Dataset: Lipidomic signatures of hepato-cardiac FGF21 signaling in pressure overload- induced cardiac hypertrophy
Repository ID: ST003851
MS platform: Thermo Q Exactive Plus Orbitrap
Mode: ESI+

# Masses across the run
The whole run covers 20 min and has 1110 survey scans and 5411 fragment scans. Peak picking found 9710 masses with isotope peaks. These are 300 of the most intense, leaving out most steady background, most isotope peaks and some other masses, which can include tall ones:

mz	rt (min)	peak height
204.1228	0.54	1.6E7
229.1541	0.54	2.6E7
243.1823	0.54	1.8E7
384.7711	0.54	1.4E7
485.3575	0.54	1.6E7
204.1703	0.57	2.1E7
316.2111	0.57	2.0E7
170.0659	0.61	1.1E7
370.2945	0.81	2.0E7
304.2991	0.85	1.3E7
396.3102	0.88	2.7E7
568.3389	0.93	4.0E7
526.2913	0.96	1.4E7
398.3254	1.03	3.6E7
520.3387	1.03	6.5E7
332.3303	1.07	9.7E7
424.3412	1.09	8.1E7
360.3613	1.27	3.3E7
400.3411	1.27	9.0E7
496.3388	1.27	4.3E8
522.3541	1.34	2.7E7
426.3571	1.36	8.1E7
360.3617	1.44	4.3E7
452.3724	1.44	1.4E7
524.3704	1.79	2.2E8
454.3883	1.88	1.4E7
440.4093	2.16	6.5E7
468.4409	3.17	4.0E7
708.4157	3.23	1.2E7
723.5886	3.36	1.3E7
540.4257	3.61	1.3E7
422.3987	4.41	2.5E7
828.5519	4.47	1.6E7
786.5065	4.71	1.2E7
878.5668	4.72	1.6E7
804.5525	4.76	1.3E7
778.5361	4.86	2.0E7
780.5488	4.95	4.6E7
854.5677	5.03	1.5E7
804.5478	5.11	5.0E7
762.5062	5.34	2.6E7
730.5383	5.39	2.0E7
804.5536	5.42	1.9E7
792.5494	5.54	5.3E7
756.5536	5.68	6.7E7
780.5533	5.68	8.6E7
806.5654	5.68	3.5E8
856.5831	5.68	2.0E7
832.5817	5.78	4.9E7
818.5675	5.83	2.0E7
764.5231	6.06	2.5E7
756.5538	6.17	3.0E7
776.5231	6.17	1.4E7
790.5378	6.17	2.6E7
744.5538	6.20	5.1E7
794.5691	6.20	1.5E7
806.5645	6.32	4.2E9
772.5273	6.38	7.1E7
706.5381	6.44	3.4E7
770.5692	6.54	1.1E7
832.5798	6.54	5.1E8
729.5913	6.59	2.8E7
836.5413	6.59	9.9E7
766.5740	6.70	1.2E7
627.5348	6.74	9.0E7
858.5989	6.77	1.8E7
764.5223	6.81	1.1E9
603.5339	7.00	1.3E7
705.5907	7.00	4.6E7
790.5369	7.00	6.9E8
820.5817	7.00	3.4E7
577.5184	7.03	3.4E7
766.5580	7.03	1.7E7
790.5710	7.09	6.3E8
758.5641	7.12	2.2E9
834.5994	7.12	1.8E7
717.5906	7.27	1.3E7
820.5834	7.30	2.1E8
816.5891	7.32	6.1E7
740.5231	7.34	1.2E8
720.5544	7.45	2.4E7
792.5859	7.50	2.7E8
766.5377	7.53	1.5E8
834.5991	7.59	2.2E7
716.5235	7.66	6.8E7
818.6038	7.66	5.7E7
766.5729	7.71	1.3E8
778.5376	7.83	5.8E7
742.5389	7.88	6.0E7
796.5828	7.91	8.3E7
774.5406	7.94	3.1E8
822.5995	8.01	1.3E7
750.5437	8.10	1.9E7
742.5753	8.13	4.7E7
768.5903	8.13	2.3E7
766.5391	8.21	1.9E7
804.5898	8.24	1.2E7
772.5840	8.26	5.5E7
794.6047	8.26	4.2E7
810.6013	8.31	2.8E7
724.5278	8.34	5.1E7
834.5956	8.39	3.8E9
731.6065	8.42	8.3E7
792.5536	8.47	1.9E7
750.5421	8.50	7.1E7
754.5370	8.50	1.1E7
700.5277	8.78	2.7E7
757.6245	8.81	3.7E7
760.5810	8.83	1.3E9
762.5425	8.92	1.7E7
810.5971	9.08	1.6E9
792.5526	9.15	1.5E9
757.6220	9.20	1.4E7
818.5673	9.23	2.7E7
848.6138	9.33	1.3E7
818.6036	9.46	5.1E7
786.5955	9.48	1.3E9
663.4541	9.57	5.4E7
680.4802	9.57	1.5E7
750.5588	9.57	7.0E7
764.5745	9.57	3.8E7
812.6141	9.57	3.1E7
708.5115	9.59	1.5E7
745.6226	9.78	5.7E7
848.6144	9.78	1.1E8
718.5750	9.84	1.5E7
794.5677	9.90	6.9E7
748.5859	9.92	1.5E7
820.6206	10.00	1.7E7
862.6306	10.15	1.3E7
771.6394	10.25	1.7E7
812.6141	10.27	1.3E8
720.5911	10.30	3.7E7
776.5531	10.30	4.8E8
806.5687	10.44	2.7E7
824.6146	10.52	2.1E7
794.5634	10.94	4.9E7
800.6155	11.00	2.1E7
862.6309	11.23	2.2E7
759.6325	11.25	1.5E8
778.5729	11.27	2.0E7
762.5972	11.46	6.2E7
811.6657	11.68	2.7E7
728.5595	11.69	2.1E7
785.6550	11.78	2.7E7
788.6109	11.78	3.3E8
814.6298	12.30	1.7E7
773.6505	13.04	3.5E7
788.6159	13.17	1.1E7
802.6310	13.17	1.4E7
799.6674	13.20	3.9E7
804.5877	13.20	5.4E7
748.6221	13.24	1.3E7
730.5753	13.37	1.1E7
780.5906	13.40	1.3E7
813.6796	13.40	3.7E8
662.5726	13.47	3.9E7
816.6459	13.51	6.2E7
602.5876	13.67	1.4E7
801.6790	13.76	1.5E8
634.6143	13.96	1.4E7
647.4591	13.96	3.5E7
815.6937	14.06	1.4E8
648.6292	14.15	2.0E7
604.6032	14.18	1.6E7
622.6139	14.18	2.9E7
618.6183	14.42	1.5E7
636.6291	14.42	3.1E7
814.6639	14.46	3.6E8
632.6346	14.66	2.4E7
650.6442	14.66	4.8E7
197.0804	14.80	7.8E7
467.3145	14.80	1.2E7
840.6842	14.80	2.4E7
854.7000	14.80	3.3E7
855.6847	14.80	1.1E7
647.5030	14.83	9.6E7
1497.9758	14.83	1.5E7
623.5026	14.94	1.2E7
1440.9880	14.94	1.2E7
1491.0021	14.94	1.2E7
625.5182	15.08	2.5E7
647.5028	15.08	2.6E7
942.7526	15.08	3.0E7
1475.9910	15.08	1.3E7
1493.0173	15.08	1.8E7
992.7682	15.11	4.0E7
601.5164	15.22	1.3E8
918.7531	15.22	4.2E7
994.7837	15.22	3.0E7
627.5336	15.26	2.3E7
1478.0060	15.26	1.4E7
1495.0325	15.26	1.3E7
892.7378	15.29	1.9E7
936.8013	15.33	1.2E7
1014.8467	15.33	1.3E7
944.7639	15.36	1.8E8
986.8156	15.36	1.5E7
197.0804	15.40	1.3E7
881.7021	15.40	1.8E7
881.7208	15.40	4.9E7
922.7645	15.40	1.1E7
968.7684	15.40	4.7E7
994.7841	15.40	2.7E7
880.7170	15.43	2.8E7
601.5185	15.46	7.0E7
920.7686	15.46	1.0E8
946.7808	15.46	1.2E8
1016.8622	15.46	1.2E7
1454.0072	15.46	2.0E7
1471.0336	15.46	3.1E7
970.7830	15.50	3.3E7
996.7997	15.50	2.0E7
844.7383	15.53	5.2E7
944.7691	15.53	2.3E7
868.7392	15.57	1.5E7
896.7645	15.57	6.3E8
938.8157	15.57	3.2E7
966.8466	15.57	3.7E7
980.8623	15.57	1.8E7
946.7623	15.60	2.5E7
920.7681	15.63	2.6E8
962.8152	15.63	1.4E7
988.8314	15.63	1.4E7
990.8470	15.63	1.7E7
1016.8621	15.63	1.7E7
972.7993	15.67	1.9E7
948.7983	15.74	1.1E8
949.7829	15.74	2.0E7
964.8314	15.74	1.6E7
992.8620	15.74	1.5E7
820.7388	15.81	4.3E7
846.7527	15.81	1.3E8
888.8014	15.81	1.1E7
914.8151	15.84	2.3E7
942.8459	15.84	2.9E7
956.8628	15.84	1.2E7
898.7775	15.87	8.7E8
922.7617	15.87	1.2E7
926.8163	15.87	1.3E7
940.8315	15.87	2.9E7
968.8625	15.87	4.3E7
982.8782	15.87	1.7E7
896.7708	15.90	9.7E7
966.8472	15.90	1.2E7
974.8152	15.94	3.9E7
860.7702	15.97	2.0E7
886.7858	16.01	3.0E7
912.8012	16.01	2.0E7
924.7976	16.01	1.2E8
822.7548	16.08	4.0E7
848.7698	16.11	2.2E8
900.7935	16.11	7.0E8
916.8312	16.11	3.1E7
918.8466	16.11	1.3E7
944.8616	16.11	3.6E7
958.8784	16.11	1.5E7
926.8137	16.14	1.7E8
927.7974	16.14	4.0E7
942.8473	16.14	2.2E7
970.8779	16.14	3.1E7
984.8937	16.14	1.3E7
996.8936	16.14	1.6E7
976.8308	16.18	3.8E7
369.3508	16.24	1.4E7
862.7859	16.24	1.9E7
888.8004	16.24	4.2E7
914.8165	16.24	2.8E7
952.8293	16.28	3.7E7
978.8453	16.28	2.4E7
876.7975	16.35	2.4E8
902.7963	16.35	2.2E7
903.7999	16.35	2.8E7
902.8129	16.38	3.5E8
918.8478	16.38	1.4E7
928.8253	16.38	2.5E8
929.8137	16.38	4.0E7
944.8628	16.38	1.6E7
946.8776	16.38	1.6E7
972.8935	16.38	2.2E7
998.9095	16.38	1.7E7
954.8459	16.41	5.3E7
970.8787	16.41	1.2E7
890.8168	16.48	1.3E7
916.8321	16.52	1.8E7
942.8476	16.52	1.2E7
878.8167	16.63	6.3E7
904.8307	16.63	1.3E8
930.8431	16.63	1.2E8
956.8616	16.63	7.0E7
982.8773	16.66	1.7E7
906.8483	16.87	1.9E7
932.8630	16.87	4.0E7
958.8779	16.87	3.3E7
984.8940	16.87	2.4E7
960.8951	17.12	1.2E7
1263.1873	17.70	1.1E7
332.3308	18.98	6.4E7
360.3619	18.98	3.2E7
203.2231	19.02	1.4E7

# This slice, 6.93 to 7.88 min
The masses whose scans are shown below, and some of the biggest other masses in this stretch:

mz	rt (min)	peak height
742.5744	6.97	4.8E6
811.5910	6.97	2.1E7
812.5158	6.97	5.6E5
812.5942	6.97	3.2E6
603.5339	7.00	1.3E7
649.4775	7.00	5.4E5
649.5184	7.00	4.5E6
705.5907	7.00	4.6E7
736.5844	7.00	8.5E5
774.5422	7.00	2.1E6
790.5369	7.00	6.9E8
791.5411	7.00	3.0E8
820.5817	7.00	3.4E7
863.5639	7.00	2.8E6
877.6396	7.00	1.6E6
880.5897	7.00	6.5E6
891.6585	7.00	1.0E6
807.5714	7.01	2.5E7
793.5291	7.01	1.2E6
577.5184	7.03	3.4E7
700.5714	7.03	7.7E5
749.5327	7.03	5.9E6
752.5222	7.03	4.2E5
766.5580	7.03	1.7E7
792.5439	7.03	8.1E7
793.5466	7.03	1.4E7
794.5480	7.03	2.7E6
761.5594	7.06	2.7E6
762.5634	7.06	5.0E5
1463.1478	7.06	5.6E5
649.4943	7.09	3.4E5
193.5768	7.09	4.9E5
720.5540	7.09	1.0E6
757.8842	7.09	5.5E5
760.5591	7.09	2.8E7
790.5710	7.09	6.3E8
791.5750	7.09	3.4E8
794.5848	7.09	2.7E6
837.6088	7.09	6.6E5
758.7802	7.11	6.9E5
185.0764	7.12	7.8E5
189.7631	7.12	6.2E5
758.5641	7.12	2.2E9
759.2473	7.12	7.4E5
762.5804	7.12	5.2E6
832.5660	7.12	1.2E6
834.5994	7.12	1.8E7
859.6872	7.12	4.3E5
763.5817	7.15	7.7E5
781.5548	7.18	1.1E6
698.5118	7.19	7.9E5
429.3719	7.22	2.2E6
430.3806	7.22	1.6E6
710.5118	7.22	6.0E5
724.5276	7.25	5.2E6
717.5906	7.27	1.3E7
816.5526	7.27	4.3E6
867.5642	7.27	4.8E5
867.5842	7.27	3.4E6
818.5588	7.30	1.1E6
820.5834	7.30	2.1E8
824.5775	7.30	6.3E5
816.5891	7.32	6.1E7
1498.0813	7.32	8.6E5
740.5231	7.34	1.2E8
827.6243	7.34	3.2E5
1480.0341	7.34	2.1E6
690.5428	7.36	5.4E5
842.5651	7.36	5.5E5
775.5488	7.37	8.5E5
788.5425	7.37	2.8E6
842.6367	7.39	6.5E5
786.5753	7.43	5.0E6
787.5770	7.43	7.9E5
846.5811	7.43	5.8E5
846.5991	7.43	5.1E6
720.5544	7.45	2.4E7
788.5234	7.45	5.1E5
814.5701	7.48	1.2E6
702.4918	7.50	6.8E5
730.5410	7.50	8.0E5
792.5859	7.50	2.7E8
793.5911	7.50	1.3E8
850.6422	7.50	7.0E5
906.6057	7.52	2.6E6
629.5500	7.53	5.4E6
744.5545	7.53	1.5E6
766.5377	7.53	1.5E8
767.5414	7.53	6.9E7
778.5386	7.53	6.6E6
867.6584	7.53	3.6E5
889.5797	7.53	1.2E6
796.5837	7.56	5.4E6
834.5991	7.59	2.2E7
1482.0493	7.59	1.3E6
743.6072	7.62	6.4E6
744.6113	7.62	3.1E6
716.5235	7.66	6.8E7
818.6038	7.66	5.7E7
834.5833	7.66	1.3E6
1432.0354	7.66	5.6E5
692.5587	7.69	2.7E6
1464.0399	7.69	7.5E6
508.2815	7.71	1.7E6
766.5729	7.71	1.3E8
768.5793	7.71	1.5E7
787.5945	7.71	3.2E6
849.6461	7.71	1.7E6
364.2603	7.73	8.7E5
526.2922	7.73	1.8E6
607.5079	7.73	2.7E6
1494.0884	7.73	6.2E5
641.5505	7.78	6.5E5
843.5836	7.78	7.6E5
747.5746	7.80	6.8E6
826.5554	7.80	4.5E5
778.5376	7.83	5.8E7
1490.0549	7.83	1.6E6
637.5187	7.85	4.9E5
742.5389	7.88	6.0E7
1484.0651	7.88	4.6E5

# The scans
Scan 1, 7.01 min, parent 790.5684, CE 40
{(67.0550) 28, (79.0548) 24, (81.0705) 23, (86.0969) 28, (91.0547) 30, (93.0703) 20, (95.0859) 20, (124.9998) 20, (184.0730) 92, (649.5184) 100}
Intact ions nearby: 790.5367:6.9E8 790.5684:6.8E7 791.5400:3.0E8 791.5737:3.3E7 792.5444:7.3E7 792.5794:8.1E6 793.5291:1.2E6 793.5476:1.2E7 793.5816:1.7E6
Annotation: Best ion formula, uncertain: C44H82NNaO7P+. Another ion of the same compound would help confirm this. The spectrum may be mixed.
Peak assignments:
  95.0859 C7H11+
  93.0703 C7H9+
  91.0547 C7H7+
  86.0969 C5H12N+
  81.0705 C6H9+
  79.0548 C6H7+
  67.0550 C5H7+

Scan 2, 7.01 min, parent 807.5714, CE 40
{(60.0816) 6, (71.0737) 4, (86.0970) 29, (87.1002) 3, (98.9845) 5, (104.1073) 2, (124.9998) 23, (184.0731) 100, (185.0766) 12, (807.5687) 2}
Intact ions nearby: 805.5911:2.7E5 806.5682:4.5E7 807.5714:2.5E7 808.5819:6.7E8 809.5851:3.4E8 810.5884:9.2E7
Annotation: Likely the lipid PC 38:6 (C46H80NO8P, [M+H]+). What was isolated is the M+1 isotope of that ion.

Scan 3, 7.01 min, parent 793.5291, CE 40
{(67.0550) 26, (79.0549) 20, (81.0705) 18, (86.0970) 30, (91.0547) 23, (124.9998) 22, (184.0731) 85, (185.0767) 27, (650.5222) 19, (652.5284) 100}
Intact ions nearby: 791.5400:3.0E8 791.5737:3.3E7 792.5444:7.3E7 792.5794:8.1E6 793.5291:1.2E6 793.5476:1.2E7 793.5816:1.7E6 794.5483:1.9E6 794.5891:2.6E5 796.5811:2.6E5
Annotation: By mass alone: 91.0547 C7H7+, 86.0970 C5H12N+, 81.0705 C6H9+, 79.0549 C6H7+, 67.0550 C5H7+. Possible markers: 91.0547 (benzyl or tropylium). The spectrum may be mixed.

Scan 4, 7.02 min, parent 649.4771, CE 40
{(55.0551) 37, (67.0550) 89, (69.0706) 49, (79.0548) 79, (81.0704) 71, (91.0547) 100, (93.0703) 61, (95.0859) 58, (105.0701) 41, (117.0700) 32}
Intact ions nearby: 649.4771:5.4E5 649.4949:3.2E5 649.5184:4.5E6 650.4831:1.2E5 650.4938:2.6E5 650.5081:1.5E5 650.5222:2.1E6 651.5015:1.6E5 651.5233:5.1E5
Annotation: Tentative formulas, best first: C35H70O8P+ 0.47. By mass alone: 117.0700 C9H9+, 105.0701 C8H9+, 95.0859 C7H11+, 93.0703 C7H9+, 91.0547 C7H7+, 81.0704 C6H9+, 79.0548 C6H7+, 69.0706 C5H9+, 67.0550 C5H7+, 55.0551 C4H7+. Possible markers: 91.0547 (benzyl or tropylium). The spectrum may be mixed.

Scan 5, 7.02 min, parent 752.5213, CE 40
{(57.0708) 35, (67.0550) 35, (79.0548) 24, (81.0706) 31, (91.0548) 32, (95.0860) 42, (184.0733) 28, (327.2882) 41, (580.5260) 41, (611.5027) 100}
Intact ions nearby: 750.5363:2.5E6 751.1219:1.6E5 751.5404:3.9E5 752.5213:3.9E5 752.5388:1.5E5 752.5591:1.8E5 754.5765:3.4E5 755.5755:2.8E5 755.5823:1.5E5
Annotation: The ion is C42H75NO8P+.
Peak assignments:
  95.0860 C7H11+
  91.0548 C7H7+
  81.0706 C6H9+
  79.0548 C6H7+
  67.0550 C5H7+
  57.0708 C4H9+

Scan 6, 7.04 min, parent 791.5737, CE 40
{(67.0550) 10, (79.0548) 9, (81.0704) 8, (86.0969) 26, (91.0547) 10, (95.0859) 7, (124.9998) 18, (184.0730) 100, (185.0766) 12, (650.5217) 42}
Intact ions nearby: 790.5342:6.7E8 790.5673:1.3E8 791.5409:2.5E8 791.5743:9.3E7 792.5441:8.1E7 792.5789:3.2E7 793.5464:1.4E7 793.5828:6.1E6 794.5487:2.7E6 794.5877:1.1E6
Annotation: Best ion formula, uncertain: C45H80N2O7P+. Another ion of the same compound would help confirm this. The spectrum may be mixed.
Peak assignments:
  124.9998 C2H6O4P+
  95.0859 C7H11+
  91.0547 C7H7+
  86.0969 C5H12N+
  81.0704 C6H9+
  79.0548 C6H7+
  67.0550 C5H7+

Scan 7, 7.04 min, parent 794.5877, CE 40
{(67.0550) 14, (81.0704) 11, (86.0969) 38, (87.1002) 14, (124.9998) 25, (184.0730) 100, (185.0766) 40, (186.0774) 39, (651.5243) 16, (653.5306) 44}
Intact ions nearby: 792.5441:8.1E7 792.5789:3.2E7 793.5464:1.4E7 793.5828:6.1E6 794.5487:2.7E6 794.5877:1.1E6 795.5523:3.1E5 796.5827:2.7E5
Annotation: By mass alone: 86.0969 C5H12N+, 81.0704 C6H9+, 67.0550 C5H7+. The spectrum may be mixed.

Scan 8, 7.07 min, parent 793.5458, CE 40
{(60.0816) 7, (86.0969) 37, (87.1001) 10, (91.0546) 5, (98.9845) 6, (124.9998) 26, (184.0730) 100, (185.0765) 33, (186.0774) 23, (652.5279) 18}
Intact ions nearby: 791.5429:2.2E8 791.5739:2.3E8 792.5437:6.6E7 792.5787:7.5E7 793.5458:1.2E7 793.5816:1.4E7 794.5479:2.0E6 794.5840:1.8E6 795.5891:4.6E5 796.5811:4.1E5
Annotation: Best ion formula, uncertain: C44H78N2O8P+. Another ion of the same compound would help confirm this. The spectrum may be mixed.
Peak assignments:
  124.9998 C2H6O4P+
  98.9845 H4O4P+
  91.0546 C7H7+
  86.0969 C5H12N+
  60.0816 C3H10N+

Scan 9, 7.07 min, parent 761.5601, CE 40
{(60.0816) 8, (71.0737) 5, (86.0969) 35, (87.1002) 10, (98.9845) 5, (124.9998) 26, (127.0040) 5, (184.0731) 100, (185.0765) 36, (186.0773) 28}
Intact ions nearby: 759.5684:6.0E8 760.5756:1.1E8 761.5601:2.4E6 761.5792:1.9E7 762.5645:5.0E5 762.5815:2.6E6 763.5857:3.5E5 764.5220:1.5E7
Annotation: By mass alone: 127.0040 C5H3O4+, 86.0969 C5H12N+, 60.0816 C3H10N+. The spectrum may be mixed.

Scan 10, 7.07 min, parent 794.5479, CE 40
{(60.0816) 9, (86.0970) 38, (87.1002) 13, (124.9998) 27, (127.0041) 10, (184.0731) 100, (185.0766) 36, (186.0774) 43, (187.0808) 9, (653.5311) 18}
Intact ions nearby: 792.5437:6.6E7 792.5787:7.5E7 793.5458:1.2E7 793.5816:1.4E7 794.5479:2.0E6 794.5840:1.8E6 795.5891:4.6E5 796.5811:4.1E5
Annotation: Mass differences fit C2H8NO4P to 653.5311. By mass alone: 86.0970 C5H12N+, 60.0816 C3H10N+.

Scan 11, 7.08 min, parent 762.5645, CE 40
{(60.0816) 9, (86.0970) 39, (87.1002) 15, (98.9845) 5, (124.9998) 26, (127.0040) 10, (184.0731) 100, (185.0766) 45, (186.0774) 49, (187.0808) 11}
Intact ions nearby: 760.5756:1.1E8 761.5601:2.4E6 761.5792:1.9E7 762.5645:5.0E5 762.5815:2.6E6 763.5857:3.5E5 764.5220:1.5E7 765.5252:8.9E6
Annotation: Best ion formula, uncertain: C41H81NO9P+. The spectrum may be mixed.
Peak assignments:
  186.0774 C8H12NO4+
  124.9998 C2H6O4P+
  98.9845 H4O4P+
  86.0970 C5H12N+
  60.0816 C3H10N+

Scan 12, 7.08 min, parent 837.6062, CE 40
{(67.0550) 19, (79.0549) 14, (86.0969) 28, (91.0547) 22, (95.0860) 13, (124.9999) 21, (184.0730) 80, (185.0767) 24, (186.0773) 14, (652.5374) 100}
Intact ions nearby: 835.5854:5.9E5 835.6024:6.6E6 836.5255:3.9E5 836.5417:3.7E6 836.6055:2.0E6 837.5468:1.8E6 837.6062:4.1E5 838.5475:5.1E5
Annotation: Best ion formula, uncertain: C47H86N2O8P+. Another ion of the same compound would help confirm this. The spectrum may be mixed.
Peak assignments:
  124.9999 C2H6O4P+
  95.0860 C7H11+
  91.0547 C7H7+
  86.0969 C5H12N+
  79.0549 C6H7+
  67.0550 C5H7+

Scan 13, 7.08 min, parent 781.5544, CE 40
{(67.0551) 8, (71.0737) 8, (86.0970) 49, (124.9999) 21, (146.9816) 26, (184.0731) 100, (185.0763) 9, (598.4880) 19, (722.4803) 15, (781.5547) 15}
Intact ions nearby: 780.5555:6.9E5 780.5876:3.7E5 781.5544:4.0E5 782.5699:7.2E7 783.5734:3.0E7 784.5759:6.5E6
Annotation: Best ion formula, uncertain: C42H80NNaO8P+. Likely class: Glycerophospholipids. What was isolated is the M+1 isotope of that ion.

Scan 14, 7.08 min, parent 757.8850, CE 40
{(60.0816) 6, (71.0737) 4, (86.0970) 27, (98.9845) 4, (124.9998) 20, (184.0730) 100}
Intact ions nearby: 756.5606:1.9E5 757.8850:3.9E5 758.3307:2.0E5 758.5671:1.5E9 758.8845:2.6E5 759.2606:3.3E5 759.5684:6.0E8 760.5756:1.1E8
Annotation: By mass alone: 86.0970 C5H12N+, 60.0816 C3H10N+.

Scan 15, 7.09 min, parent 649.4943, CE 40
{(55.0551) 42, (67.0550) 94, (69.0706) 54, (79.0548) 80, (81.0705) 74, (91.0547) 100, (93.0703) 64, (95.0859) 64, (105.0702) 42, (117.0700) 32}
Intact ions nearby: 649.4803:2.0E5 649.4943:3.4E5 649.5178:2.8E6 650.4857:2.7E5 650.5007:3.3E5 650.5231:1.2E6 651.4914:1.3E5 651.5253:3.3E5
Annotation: By mass alone: 117.0700 C9H9+, 105.0702 C8H9+, 95.0859 C7H11+, 93.0703 C7H9+, 91.0547 C7H7+, 81.0705 C6H9+, 79.0548 C6H7+, 69.0706 C5H9+, 67.0550 C5H7+, 55.0551 C4H7+. Possible markers: 91.0547 (benzyl or tropylium). The spectrum may be mixed.

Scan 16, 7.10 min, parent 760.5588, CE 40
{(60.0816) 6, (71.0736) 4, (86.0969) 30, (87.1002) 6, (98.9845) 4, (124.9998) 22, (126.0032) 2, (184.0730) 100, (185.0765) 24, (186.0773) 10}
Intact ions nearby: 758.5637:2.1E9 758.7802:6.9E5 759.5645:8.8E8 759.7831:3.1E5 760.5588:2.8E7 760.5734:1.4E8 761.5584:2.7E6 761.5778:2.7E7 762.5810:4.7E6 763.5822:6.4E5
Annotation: By mass alone: 86.0969 C5H12N+, 60.0816 C3H10N+. The spectrum may be mixed.

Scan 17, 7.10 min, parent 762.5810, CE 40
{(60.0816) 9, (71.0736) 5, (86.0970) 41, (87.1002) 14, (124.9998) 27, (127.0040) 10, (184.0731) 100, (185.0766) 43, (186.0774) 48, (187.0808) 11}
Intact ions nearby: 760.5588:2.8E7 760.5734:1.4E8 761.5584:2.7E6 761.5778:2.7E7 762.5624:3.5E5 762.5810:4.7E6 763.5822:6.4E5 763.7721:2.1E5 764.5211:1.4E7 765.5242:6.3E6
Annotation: By mass alone: 127.0040 C5H3O4+, 86.0970 C5H12N+, 60.0816 C3H10N+.

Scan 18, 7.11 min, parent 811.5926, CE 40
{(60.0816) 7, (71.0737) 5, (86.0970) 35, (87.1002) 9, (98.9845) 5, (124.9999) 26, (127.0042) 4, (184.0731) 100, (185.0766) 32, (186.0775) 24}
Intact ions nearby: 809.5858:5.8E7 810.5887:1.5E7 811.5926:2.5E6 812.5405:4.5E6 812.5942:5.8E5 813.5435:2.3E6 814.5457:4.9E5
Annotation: By mass alone: 86.0970 C5H12N+, 60.0816 C3H10N+.

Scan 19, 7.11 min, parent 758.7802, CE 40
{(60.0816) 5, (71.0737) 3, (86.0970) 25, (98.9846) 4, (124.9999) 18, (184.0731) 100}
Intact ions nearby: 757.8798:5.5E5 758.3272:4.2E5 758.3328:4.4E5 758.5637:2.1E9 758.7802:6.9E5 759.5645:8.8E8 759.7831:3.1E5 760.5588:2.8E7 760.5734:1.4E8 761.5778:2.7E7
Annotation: By mass alone: 86.0970 C5H12N+, 60.0816 C3H10N+. The spectrum may be mixed.

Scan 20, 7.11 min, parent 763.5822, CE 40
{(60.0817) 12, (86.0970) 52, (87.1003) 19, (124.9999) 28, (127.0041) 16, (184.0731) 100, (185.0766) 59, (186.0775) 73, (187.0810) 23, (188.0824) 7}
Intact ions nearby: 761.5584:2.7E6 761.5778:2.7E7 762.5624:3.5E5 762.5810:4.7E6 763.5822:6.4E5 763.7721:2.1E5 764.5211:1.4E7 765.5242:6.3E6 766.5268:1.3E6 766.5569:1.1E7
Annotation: By mass alone: 86.0970 C5H12N+, 60.0817 C3H10N+.

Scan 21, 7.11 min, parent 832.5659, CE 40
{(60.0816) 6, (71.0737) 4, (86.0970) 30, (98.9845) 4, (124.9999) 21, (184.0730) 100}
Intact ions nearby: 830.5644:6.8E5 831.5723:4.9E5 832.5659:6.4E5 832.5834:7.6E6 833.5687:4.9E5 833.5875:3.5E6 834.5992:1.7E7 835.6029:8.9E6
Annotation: Best ion formula, uncertain: C44H83NO11P+. Likely class: Glycerophospholipids. The spectrum may be mixed.
Peak assignments:
  124.9999 C2H6O4P+
  98.9845 H4O4P+
  86.0970 C5H12N+
  60.0816 C3H10N+

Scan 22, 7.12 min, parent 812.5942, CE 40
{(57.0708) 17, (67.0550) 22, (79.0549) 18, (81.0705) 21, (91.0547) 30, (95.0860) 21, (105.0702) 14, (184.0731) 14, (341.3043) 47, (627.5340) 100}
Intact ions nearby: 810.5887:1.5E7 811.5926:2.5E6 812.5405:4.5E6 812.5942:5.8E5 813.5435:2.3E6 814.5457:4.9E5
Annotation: By mass alone: 105.0702 C8H9+, 95.0860 C7H11+, 91.0547 C7H7+, 81.0705 C6H9+, 79.0549 C6H7+, 67.0550 C5H7+, 57.0708 C4H9+. Possible markers: 91.0547 (benzyl or tropylium). The spectrum may be mixed.

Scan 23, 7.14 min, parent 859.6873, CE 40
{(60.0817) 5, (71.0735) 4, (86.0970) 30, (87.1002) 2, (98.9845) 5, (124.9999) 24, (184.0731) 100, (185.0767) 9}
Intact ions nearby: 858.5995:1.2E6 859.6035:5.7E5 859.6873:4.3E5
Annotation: By mass alone: 86.0970 C5H12N+, 60.0817 C3H10N+. The spectrum may be mixed.

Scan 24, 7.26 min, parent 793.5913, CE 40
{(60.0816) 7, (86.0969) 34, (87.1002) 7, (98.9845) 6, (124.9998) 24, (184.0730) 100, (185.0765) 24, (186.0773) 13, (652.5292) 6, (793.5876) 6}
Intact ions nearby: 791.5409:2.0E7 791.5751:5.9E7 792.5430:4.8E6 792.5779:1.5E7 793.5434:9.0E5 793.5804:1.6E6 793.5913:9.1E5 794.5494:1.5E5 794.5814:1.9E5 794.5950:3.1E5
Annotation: Likely the lipid PC O-38:6 (C46H82NO7P, [M+H]+). What was isolated is the M+1 isotope of that ion. The spectrum may be mixed.

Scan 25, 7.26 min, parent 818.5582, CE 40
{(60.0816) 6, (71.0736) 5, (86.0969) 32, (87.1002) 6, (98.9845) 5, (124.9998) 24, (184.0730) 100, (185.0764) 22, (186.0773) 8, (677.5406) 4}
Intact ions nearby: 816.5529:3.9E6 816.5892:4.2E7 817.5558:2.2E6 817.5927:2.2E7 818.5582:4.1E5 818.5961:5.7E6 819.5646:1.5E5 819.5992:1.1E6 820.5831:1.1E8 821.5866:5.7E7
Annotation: By mass alone: 86.0969 C5H12N+, 60.0816 C3H10N+. The spectrum may be mixed.

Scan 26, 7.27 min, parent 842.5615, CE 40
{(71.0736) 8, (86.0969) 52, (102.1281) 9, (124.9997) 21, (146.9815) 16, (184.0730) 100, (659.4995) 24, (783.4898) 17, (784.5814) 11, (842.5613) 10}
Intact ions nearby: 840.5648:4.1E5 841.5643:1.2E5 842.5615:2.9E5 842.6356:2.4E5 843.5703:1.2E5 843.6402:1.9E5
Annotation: Best ion formula, uncertain: C47H82NNaO8P+.
Peak assignments:
  842.5613 precursor
  146.9815 C2H5NaO4P+
  102.1281 C6H16N+
  86.0969 C5H12N+

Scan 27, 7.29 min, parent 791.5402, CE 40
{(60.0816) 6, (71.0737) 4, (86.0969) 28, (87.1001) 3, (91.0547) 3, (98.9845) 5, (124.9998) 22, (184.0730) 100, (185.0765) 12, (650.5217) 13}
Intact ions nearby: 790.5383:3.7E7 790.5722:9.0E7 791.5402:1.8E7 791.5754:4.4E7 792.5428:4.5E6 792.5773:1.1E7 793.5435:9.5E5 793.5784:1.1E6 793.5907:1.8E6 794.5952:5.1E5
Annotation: Best ion formula, uncertain: C45H77NO8P+. What was isolated is the M+1 isotope of that ion. The spectrum may be mixed.

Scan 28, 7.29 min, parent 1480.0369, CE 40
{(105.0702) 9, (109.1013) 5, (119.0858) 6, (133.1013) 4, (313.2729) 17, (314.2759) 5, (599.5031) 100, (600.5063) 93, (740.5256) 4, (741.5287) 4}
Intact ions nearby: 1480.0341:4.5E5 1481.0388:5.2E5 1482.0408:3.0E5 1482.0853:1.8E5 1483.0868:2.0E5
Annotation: Best ion formula, uncertain: C82H149N2O16P2+. Another ion of the same compound would help confirm this. Some main peaks are unassigned, so the spectrum may be mixed.

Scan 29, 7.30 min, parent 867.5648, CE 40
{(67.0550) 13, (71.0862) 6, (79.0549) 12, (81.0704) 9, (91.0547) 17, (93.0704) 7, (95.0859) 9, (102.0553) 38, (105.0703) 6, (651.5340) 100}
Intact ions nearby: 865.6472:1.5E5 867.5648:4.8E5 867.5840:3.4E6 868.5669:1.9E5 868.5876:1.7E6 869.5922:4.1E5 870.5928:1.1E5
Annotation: By mass alone: 105.0703 C8H9+, 102.0553 C4H8NO2+, 95.0859 C7H11+, 93.0704 C7H9+, 91.0547 C7H7+, 81.0704 C6H9+, 79.0549 C6H7+, 71.0862 C5H11+, 67.0550 C5H7+. Possible markers: 91.0547 (benzyl or tropylium). The spectrum may be mixed.

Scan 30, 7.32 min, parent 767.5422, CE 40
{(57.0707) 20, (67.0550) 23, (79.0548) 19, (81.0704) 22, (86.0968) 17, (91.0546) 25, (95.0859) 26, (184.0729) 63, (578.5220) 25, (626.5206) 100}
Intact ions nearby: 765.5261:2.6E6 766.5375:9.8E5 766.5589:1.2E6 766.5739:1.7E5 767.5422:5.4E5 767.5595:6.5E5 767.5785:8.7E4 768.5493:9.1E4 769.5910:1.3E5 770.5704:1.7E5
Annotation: The ion is C43H77NO8P+. Likely class: Glycerophospholipids. What was isolated is the M+1 isotope of that ion. The spectrum may be mixed.

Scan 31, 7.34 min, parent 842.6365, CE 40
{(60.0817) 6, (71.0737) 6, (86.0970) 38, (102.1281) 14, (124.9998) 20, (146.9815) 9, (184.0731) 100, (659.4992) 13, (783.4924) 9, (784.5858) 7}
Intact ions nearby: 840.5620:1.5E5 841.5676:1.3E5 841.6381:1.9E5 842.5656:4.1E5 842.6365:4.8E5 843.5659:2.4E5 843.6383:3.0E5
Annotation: By mass alone: 102.1281 C6H16N+, 86.0970 C5H12N+, 60.0817 C3H10N+.

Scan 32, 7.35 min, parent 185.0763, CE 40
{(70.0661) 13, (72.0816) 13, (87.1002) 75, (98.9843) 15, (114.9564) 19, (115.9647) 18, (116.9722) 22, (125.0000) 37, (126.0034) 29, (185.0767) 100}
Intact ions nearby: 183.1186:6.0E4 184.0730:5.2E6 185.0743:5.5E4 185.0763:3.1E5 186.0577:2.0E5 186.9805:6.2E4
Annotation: The ion is C5H15NO4P+. What was isolated is the M+1 isotope of that ion.

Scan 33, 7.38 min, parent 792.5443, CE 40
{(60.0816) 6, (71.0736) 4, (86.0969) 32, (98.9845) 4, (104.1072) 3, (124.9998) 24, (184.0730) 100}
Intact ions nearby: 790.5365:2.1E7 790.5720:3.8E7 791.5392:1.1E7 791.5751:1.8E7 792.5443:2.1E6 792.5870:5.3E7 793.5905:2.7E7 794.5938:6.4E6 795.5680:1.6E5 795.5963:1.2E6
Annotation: Best ion formula, uncertain: C45H77NO8P+. The spectrum may be mixed.

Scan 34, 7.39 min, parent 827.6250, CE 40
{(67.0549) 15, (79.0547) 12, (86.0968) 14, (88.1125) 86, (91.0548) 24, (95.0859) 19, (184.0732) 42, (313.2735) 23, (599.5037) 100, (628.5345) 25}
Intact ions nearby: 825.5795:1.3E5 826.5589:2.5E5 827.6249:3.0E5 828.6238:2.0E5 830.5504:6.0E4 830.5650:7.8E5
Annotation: By mass alone: 95.0859 C7H11+, 91.0548 C7H7+, 88.1125 C5H14N+, 86.0968 C5H12N+, 79.0547 C6H7+, 67.0549 C5H7+. Possible markers: 91.0548 (benzyl or tropylium).

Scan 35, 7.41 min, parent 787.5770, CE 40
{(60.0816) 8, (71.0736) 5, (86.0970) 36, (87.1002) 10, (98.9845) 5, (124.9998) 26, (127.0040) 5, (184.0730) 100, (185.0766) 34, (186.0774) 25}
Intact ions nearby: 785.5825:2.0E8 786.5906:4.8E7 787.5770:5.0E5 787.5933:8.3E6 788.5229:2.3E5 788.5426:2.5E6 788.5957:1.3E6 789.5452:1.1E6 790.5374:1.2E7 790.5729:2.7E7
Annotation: By mass alone: 86.0970 C5H12N+, 60.0816 C3H10N+. The spectrum may be mixed.

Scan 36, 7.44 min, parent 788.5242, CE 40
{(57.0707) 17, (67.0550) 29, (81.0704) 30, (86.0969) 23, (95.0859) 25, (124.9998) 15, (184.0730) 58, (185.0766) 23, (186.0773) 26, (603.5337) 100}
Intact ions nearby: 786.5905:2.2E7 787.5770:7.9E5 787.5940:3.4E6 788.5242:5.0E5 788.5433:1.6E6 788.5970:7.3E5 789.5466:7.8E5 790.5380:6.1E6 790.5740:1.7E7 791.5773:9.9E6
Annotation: Best ion formula, uncertain: C43H76NNaO8P+. Another ion of the same compound would help confirm this. The spectrum may be mixed.
Peak assignments:
  186.0773 C8H12NO4+
  95.0859 C7H11+
  86.0969 C5H12N+
  81.0704 C6H9+
  67.0550 C5H7+
  57.0707 C4H9+

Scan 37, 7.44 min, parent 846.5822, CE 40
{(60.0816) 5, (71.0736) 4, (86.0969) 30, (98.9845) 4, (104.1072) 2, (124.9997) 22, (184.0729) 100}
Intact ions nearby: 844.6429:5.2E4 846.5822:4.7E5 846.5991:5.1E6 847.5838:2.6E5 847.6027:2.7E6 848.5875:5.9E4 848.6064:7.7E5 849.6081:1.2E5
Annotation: [M+H]+ of C45H84NO11P; a weak lead is CCCCCCCCCCCCCCCCC(=O)OC(COC(=O)CCCCCCC1C(O)CC(=O)C1C=CC(O)CCCCC)COP(=O)([O-])OCC[N+](C)(C)C or something close to it. The spectrum may be mixed.
Peak assignments:
  124.9997 C2H6O4P+
  98.9845 H4O4P+
  86.0969 C5H12N+
  60.0816 C3H10N+

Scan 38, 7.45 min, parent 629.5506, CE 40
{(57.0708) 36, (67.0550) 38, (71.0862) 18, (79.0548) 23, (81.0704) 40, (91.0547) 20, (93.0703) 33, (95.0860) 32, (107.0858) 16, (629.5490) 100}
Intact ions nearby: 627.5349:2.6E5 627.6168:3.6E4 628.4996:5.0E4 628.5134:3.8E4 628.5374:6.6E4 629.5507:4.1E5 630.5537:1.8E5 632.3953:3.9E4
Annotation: Best ion formula, uncertain: C41H73O4+.
Peak assignments:
  629.5490 precursor
  107.0858 C8H11+
  95.0860 C7H11+
  93.0703 C7H9+
  91.0547 C7H7+
  81.0704 C6H9+
  79.0548 C6H7+
  71.0862 C5H11+
  67.0550 C5H7+
  57.0708 C4H9+

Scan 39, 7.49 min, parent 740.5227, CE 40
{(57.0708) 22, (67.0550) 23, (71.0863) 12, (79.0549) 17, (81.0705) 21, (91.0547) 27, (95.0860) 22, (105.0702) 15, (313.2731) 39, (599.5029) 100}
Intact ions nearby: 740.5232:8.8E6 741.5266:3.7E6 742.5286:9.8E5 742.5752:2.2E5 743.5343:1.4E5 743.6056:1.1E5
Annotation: [M+H]+ of PE 36:4, C41H74NO8P (rule-based lipid annotation). Sum composition; the individual chains are not resolved.
Peak assignments:
  599.5029 C39H67O4+
  313.2731 C19H37O3+
  105.0702 C8H9+
  95.0860 C7H11+
  91.0547 C7H7+
  81.0705 C6H9+
  79.0549 C6H7+
  71.0863 C5H11+
  67.0550 C5H7+
  57.0708 C4H9+

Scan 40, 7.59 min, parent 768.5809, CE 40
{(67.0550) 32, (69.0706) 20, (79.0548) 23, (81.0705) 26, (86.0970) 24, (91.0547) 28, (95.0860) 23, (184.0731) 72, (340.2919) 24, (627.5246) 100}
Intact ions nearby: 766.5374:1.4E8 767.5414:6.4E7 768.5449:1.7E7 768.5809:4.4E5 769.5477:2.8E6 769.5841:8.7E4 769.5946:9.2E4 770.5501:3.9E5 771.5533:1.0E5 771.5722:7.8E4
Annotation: By mass alone: 95.0860 C7H11+, 91.0547 C7H7+, 86.0970 C5H12N+, 81.0705 C6H9+, 79.0548 C6H7+, 69.0706 C5H9+, 67.0550 C5H7+. Possible markers: 91.0547 (benzyl or tropylium). The spectrum may be mixed.

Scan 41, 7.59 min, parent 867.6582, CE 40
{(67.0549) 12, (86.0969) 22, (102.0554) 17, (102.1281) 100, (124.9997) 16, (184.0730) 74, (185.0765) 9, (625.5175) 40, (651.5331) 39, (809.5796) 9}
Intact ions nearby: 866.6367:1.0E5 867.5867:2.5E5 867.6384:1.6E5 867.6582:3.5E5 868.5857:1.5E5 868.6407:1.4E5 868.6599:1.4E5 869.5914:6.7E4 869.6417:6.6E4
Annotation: Best ion formula, uncertain: C49H92N2O8P+. The spectrum may be mixed.
Peak assignments:
  809.5796 C45H82N2O8P+ (loss of C4H10)
  124.9997 C2H6O4P+
  102.1281 C6H16N+
  102.0554 C4H8NO2+
  86.0969 C5H12N+
  67.0549 C5H7+
Ranked candidates for C49H88NO8P [M+NH4]+:
  CCCCCC=CCC=CCC=CCC=CCCCC(=O)OCC(COP(=O)(O)OCCN(C)C)OC(=O)CCCCCCCCCCCC=CCCCCCCCC, p=17%
  CCCCCC=CCC=CCC=CCC=CCCCC(=O)OC(COC(=O)CCCCCCCCCCCC=CCCCCCCCC)COP(=O)(O)OCCN(C)C, p=6%
  not listed, p=77%

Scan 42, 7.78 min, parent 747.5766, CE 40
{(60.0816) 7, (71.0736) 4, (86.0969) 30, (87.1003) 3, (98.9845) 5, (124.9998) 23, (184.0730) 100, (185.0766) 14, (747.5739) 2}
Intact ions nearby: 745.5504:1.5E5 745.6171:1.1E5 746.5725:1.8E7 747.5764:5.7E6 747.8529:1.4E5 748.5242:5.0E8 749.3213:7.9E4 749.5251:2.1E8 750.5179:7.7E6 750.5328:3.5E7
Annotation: By mass alone: 86.0969 C5H12N+, 60.0816 C3H10N+.

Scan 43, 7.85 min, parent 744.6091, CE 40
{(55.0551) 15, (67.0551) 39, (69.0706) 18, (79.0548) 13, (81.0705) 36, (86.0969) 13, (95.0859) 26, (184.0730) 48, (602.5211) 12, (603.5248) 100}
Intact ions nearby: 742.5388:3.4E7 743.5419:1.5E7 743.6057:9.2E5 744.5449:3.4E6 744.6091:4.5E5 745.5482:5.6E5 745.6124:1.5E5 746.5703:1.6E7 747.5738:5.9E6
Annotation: Likely the lipid SM 37:2;O2 (C42H83N2O6P, [M+H]+). What was isolated is the M+1 isotope of that ion. The spectrum may be mixed.

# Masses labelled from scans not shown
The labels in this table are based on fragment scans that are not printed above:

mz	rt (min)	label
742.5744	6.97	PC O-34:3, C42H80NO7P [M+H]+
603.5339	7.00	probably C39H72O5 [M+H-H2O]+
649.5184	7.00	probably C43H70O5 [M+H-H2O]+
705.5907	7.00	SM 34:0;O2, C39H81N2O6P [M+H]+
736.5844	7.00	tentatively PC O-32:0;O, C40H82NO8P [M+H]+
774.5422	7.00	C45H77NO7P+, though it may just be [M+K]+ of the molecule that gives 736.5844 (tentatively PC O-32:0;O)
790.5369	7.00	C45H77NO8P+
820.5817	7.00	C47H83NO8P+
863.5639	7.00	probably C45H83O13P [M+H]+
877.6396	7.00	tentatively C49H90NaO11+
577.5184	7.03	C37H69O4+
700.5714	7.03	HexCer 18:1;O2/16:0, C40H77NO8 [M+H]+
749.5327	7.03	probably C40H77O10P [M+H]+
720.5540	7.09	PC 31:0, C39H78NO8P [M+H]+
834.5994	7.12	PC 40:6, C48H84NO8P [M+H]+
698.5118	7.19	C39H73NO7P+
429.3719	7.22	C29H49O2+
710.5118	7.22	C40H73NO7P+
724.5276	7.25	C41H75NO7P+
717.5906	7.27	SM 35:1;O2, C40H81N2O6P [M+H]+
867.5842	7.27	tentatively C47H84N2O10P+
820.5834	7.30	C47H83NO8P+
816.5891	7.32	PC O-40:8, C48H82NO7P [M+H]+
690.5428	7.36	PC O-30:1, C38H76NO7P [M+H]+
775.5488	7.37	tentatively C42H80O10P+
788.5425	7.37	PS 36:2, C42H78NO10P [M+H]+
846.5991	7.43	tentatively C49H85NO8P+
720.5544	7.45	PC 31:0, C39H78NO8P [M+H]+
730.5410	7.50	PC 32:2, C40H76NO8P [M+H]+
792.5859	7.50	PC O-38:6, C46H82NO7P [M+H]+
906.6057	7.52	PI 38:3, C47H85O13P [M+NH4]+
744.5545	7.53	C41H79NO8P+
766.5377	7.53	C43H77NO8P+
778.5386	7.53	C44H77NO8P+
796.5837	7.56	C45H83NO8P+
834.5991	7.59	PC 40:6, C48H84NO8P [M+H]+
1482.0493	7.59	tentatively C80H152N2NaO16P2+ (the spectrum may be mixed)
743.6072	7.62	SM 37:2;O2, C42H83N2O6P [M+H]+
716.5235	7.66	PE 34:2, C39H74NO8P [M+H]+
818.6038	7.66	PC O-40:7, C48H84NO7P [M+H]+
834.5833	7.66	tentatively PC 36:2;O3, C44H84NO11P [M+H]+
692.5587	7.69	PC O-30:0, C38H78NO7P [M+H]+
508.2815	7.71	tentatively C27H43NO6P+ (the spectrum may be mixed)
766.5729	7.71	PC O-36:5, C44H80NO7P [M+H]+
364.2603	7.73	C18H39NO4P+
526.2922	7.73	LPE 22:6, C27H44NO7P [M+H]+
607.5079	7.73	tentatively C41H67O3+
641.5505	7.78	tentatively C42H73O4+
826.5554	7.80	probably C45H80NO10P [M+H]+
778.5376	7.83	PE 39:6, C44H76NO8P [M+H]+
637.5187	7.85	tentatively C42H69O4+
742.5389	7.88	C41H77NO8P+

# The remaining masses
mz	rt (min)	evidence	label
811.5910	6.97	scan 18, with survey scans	probably an isotope peak of 808.5821
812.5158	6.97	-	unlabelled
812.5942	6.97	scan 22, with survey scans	probably an isotope peak of 808.5821
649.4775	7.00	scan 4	unlabelled
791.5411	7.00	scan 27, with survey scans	probably an isotope peak of 790.5369
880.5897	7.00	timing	probably [M+NH4]+ of the molecule that gives 863.5639 (C45H83O13P)
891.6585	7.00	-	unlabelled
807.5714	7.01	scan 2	perhaps an isotope peak of C46H81NO8P+
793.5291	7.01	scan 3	unlabelled
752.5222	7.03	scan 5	C42H75NO8P+
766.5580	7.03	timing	probably [M+NH4]+ of the molecule that gives 749.5327 (C40H77O10P)
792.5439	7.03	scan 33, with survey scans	probably an isotope peak of 790.5369
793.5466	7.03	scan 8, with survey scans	probably an isotope peak of 790.5369, and not the ion that its scan alone suggests
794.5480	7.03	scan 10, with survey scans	probably an isotope peak of 790.5369
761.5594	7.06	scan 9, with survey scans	probably an isotope peak of 758.5641
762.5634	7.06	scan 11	tentatively C41H81NO9P+ (the spectrum may be mixed)
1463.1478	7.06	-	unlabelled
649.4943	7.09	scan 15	unlabelled
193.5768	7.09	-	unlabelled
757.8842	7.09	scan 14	unlabelled
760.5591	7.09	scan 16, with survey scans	probably an isotope peak of 758.5641
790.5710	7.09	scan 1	tentatively C44H82NNaO7P+ (the spectrum may be mixed)
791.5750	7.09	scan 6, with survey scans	probably an isotope peak of 790.5710, and not the ion that its scan alone suggests
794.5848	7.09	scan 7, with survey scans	probably an isotope peak of 790.5710
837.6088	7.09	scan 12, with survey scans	probably an isotope peak of 834.5994, and not the ion that its scan alone suggests
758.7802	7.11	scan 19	unlabelled
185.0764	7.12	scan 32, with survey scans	probably an isotope peak of 184.0730
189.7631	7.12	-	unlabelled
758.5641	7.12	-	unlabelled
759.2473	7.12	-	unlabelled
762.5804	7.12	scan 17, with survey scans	probably an isotope peak of 758.5641
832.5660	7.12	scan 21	tentatively C44H83NO11P+ (the spectrum may be mixed)
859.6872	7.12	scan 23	unlabelled
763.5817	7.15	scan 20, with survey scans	probably an isotope peak of 758.5641
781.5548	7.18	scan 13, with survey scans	probably an isotope peak of 780.5512
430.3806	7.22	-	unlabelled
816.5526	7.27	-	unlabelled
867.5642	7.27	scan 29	unlabelled
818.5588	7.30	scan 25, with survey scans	probably an isotope peak of 816.5526
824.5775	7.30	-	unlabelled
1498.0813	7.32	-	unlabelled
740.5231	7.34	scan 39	PE 36:4, C41H74NO8P [M+H]+
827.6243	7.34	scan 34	unlabelled
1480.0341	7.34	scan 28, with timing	probably [2M+H]+ of the molecule that gives 740.5231 (PE 36:4)
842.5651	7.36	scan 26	tentatively C47H82NNaO8P+
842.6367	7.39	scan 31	unlabelled
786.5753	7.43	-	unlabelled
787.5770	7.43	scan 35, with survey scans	probably an isotope peak of 786.5753
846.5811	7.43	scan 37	tentatively CCCCCCCCCCCCCCCCC(=O)OC(COC(=O)CCCCCCC1C(O)CC(=O)C1C=CC(O)CCCCC)COP(=O)([O-])OCC[N+](C)(C)C or an isomer, C45H84NO11P [M+H]+ (the spectrum may be mixed)
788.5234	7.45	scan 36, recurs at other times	tentatively C43H76NNaO8P+ (the spectrum may be mixed) (perhaps background, or a peak's tail)
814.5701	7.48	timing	probably [M+Na]+ of the molecule that gives 792.5859 (PC O-38:6)
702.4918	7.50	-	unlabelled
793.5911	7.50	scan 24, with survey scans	probably an isotope peak of 792.5859
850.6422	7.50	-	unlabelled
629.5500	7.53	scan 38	tentatively C41H73O4+
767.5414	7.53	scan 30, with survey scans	probably an isotope peak of 766.5377
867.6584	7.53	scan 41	tentatively C49H92N2O8P+ (the spectrum may be mixed)
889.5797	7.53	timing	probably [M+H]+ of the molecule that gives 906.6057 (PI 38:3)
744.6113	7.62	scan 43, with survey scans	probably an isotope peak of 743.6072
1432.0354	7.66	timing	probably [2M+H]+ of the molecule that gives 716.5235 (PE 34:2)
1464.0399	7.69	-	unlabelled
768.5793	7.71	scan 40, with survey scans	probably an isotope peak of 766.5729
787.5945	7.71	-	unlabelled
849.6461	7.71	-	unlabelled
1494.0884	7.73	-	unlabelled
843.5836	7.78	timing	probably [M+NH4]+ of the molecule that gives 826.5554 (C45H80NO10P)
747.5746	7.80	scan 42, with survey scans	probably an isotope peak of 746.5712
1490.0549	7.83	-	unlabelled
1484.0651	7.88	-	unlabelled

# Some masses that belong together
- At 7.00 min, 2 masses probably come from one molecule, C45H83O13P: 863.5639 [M+H]+ and 880.5897 [M+NH4]+.
- At 7.03 min, 2 masses probably come from one molecule, C40H77O10P: 749.5327 [M+H]+ and 766.5580 [M+NH4]+.
- At 7.34 min, 2 masses probably come from one molecule, PE 36:4 (C41H74NO8P): 740.5231 [M+H]+ and 1480.0341 [2M+H]+.
- At 7.50 min, 2 masses probably come from one molecule, PC O-38:6 (C46H82NO7P): 792.5859 [M+H]+ and 814.5701 [M+Na]+.
- At 7.52 min, 2 masses probably come from one molecule, PI 38:3 (C47H85O13P): 906.6057 [M+NH4]+ and 889.5797 [M+H]+.
- At 7.66 min, 2 masses probably come from one molecule, PE 34:2 (C39H74NO8P): 716.5235 [M+H]+ and 1432.0354 [2M+H]+.
- At 7.80 min, 2 masses probably come from one molecule, C45H80NO10P: 826.5554 [M+H]+ and 843.5836 [M+NH4]+.